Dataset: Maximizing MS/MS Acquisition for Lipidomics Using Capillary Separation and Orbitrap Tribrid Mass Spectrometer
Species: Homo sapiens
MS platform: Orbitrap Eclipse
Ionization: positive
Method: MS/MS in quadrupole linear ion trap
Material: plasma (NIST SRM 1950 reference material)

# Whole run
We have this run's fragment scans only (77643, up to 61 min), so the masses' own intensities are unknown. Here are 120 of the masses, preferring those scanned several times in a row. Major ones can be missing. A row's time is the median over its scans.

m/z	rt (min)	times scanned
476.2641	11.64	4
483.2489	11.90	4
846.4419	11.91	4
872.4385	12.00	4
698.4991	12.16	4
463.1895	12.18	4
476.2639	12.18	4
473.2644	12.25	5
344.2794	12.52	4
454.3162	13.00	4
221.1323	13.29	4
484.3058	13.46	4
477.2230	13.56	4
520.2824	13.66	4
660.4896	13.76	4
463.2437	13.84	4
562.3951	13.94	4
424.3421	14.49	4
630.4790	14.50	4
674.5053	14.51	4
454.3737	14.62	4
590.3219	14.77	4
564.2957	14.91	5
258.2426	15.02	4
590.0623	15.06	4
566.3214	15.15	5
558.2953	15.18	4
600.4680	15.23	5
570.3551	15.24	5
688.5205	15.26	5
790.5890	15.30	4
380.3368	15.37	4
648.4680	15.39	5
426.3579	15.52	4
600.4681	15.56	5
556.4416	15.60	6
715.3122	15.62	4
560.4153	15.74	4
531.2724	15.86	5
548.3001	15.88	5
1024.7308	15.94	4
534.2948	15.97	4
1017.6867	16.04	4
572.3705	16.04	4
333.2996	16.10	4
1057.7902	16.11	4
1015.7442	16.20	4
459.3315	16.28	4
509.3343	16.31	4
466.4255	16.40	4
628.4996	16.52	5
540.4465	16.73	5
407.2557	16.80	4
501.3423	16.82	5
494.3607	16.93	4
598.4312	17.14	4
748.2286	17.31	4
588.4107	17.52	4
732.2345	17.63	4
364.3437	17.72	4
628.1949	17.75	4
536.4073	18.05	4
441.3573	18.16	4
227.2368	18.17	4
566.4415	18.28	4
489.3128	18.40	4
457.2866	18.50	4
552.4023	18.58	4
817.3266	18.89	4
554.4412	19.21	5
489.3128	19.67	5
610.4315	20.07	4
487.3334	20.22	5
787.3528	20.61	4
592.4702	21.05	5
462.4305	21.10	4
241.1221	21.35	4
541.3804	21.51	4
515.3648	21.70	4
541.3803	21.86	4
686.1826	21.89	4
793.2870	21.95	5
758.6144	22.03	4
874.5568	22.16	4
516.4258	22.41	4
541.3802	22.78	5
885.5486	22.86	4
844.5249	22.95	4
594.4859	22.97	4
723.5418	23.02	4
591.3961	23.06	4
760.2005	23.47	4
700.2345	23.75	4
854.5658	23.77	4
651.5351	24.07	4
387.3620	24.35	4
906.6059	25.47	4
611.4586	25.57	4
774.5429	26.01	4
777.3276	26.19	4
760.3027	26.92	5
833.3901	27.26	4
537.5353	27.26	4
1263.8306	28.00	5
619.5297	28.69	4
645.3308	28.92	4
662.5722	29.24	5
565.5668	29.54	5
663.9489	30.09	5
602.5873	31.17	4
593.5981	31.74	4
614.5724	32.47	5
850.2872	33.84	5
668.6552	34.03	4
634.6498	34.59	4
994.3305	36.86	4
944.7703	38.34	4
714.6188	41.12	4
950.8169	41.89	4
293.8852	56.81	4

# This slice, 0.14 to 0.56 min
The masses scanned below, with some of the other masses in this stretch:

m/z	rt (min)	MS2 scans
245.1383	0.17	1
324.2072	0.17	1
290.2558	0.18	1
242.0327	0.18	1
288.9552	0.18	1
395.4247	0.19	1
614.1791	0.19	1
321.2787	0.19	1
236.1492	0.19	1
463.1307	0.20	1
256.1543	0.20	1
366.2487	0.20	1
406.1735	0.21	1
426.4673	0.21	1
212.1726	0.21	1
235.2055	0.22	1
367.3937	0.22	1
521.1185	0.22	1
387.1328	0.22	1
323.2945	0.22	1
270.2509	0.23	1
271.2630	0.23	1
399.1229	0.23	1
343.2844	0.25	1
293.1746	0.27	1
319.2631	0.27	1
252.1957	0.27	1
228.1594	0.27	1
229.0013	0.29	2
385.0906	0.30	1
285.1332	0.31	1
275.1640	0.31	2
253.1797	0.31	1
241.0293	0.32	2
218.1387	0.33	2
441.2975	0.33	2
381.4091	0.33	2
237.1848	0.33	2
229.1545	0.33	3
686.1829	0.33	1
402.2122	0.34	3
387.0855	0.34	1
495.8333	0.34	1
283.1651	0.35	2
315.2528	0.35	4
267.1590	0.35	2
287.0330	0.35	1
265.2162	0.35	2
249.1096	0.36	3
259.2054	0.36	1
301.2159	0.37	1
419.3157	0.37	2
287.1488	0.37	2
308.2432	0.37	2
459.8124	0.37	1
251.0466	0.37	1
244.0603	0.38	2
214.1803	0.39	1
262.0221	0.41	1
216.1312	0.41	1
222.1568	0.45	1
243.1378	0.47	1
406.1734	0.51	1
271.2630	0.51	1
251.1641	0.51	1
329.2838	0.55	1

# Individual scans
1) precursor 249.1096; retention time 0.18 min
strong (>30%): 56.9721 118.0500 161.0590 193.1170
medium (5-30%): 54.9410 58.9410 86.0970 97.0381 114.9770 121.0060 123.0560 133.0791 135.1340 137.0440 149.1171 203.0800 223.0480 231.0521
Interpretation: No confident match or formula.

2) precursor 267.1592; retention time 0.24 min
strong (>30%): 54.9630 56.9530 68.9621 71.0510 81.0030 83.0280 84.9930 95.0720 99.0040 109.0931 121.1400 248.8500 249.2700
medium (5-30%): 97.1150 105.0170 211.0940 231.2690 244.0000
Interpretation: Tentative composition C15H23O4+. Much of the strong signal is not assigned to this ion.

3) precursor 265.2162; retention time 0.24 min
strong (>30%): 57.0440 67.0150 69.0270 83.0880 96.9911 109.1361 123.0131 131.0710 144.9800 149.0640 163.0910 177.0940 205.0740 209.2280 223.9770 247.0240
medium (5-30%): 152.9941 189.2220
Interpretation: No confident match or formula.

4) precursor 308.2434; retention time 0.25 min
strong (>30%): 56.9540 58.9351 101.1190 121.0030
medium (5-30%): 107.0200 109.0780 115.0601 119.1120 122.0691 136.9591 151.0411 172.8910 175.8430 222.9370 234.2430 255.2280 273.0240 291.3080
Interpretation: Neutral losses: C2H2O3 to 234.2430.

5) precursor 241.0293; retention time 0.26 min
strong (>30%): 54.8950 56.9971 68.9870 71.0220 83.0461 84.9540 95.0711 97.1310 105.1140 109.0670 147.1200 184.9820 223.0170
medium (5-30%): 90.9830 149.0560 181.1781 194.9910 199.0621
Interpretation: Neutral losses: H2O to 223.0170.

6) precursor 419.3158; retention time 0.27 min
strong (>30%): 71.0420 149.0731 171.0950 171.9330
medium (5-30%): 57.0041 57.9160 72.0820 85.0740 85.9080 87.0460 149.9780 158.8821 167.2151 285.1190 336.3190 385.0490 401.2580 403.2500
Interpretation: Tentative composition C26H43O4+. A better scan would help confirm this. Much of the strong signal is not assigned to this ion.

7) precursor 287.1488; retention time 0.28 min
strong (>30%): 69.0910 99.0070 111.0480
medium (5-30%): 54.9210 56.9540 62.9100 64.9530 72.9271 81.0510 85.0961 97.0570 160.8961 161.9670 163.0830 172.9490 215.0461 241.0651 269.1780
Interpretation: Tentative composition C14H23O6+. Much of the strong signal is not assigned to this ion.

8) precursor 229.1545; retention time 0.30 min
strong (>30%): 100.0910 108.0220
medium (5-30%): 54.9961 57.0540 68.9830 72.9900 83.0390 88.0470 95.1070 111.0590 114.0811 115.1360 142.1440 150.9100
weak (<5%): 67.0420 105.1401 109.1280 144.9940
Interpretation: Tentative composition C11H21N2O3+. A better scan would help confirm this. Much of the strong signal is not assigned to this ion.

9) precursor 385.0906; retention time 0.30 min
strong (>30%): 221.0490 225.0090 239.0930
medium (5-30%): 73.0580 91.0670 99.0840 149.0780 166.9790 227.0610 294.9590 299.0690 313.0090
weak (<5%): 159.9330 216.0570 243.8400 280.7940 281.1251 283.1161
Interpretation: Likely siloxane background ion. A better scan would help confirm this.

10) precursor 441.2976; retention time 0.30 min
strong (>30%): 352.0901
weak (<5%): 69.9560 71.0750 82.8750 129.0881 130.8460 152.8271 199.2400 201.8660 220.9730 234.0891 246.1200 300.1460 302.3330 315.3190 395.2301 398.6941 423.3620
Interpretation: Tentative composition C26H42NaO4+. Another ion of the same compound would help confirm this. Much of the strong signal is not assigned to this ion.

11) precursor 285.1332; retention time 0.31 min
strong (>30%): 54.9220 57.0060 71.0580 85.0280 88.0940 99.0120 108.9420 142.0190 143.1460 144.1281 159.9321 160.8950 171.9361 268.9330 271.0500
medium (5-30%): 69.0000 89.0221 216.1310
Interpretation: Tentative composition C14H21O6+. Another ion of the same compound would help confirm this. Much of the strong signal is not assigned to this ion.

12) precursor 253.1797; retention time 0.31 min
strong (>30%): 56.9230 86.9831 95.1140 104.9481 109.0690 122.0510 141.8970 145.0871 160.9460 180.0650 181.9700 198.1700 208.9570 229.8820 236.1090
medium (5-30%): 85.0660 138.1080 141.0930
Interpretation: Tentative composition C15H25O3+. Another ion of the same compound would help confirm this. Much of the strong signal is not assigned to this ion.

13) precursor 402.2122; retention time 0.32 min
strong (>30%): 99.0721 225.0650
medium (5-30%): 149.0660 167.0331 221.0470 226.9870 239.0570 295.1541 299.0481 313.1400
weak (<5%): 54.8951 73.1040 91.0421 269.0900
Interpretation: Tentative composition C19H32NO8+. A better scan would help confirm this. Much of the strong signal is not assigned to this ion.

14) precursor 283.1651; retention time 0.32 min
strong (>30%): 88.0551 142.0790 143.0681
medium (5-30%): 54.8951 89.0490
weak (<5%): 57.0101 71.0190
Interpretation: Tentative composition C14H23N2O4+. A better scan would help confirm this. Much of the strong signal is not assigned to this ion.

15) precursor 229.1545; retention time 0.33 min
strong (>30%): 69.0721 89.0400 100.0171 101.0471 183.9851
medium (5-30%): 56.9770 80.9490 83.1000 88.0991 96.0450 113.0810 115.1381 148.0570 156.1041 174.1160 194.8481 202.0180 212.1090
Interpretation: Tentative composition C11H21N2O3+. A better scan would help confirm this. Much of the strong signal is not assigned to this ion.

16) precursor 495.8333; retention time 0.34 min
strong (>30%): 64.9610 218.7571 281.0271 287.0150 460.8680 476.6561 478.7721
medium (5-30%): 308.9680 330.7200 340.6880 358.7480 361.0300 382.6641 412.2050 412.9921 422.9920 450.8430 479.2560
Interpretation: Likely inorganic or metal-containing ion.

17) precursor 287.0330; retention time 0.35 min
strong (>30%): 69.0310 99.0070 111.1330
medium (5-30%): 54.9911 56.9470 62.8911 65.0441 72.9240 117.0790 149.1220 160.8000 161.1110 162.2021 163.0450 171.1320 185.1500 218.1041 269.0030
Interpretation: Unassigned.

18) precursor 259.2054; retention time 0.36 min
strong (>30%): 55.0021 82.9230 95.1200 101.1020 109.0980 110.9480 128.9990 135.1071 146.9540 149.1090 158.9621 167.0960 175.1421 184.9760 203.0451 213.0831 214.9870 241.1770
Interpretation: No annotation.

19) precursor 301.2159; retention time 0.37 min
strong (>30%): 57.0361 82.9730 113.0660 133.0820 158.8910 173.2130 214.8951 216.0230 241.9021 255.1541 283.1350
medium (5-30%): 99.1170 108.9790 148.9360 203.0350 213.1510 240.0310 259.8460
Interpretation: No annotation.

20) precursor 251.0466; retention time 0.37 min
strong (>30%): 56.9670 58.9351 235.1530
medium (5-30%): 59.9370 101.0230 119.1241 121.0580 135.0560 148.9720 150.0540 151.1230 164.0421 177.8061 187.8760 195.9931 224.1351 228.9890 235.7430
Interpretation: No confident match or formula.

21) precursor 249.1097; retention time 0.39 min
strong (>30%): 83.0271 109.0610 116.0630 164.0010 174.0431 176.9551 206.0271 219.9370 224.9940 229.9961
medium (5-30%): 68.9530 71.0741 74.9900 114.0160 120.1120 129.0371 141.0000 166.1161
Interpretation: Composition C12H18NaO4+; not identified further. Another ion of the same compound would help confirm this.

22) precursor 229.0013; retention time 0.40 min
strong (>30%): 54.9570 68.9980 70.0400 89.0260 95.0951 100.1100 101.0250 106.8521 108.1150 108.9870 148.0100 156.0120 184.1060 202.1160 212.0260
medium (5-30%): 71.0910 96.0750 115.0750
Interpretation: Unassigned.

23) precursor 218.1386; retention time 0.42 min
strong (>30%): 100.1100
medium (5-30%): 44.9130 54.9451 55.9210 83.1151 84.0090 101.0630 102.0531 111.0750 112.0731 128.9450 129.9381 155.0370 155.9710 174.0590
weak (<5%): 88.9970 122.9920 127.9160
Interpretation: Tentative composition C10H20NO4+. Much of the strong signal is not assigned to this ion.

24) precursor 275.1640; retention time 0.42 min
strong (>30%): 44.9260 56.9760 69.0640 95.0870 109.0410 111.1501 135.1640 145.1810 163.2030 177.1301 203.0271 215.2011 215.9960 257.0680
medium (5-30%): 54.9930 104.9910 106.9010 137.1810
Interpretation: Tentative composition C17H23O3+. A better scan would help confirm this. Much of the strong signal is not assigned to this ion.

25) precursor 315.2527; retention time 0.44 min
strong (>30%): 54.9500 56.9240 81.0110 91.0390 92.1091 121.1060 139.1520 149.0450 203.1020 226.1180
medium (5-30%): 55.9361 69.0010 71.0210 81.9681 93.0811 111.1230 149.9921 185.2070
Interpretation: Tentative composition C18H35O4+. Much of the strong signal is not assigned to this ion.

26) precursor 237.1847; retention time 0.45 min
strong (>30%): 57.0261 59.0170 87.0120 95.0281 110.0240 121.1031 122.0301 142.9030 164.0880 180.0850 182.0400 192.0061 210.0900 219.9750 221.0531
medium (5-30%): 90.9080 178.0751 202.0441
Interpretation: Tentative composition C15H25O2+. Much of the strong signal is not assigned to this ion.

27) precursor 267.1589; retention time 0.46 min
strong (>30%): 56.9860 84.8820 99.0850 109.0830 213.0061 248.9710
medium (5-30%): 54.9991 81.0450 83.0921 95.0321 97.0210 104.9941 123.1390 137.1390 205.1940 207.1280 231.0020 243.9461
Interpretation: Tentative composition C15H23O4+. Much of the strong signal is not assigned to this ion.

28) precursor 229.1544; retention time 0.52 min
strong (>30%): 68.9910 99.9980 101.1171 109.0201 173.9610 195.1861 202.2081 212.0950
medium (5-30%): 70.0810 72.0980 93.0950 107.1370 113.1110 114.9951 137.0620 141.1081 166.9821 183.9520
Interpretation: Tentative composition C11H21N2O3+. A better scan would help confirm this. Much of the strong signal is not assigned to this ion.

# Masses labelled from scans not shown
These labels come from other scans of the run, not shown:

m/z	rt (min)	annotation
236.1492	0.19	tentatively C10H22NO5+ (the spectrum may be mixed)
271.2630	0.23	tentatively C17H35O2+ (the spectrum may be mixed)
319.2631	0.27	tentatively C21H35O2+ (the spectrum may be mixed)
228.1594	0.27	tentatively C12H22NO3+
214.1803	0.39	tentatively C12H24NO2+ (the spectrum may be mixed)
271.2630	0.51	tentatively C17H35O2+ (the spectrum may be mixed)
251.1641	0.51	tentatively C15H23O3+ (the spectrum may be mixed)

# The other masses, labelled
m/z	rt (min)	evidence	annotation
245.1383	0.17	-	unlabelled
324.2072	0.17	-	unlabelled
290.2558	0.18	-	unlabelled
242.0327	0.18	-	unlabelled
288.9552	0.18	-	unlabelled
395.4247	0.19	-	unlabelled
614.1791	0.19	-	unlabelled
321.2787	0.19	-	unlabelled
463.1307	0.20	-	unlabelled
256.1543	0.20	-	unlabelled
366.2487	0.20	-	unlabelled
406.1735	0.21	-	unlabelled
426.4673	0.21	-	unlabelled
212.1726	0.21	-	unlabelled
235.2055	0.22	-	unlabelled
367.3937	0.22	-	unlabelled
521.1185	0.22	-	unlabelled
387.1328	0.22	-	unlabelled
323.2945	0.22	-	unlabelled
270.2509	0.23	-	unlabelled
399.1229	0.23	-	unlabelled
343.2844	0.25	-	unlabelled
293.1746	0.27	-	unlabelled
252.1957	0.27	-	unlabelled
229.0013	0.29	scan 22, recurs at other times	unlabelled (perhaps background, or a peak's tail)
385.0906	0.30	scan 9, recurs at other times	probably a siloxane background ion (perhaps background, or a peak's tail)
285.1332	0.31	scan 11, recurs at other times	tentatively C14H21O6+ (the spectrum may be mixed) (perhaps background, or a peak's tail)
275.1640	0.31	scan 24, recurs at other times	tentatively C17H23O3+ (the spectrum may be mixed) (perhaps background, or a peak's tail)
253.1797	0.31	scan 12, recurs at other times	tentatively C15H25O3+ (the spectrum may be mixed) (perhaps background, or a peak's tail)
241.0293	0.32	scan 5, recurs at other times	unlabelled (perhaps background, or a peak's tail)
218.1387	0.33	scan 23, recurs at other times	tentatively C10H20NO4+ (the spectrum may be mixed) (perhaps background, or a peak's tail)
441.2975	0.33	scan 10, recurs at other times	tentatively C26H42NaO4+ (the spectrum may be mixed) (perhaps background, or a peak's tail)
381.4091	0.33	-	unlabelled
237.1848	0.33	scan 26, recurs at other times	tentatively C15H25O2+ (the spectrum may be mixed) (perhaps background, or a peak's tail)
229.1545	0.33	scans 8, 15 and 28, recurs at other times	tentatively C11H21N2O3+ (the spectrum may be mixed) (perhaps background, or a peak's tail)
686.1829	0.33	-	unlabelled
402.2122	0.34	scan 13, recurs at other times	tentatively C19H32NO8+ (the spectrum may be mixed) (perhaps background, or a peak's tail)
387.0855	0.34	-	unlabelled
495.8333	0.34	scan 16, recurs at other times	probably an inorganic or metal-containing ion (perhaps background, or a peak's tail)
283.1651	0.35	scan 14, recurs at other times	tentatively C14H23N2O4+ (the spectrum may be mixed) (perhaps background, or a peak's tail)
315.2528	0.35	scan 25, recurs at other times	tentatively C18H35O4+ (the spectrum may be mixed) (perhaps background, or a peak's tail)
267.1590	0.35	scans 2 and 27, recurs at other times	tentatively C15H23O4+ (the spectrum may be mixed) (perhaps background, or a peak's tail)
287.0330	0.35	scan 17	unlabelled
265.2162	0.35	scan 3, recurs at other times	unlabelled (perhaps background, or a peak's tail)
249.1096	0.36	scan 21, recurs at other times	probably C12H18NaO4+ (perhaps background, or a peak's tail)
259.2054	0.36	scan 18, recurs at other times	unlabelled (perhaps background, or a peak's tail)
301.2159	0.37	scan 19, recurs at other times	unlabelled (perhaps background, or a peak's tail)
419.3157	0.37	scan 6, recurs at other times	tentatively C26H43O4+ (the spectrum may be mixed) (perhaps background, or a peak's tail)
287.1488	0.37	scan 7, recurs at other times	tentatively C14H23O6+ (the spectrum may be mixed) (perhaps background, or a peak's tail)
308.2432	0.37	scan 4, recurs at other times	unlabelled (perhaps background, or a peak's tail)
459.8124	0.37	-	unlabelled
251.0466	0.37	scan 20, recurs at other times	unlabelled (perhaps background, or a peak's tail)
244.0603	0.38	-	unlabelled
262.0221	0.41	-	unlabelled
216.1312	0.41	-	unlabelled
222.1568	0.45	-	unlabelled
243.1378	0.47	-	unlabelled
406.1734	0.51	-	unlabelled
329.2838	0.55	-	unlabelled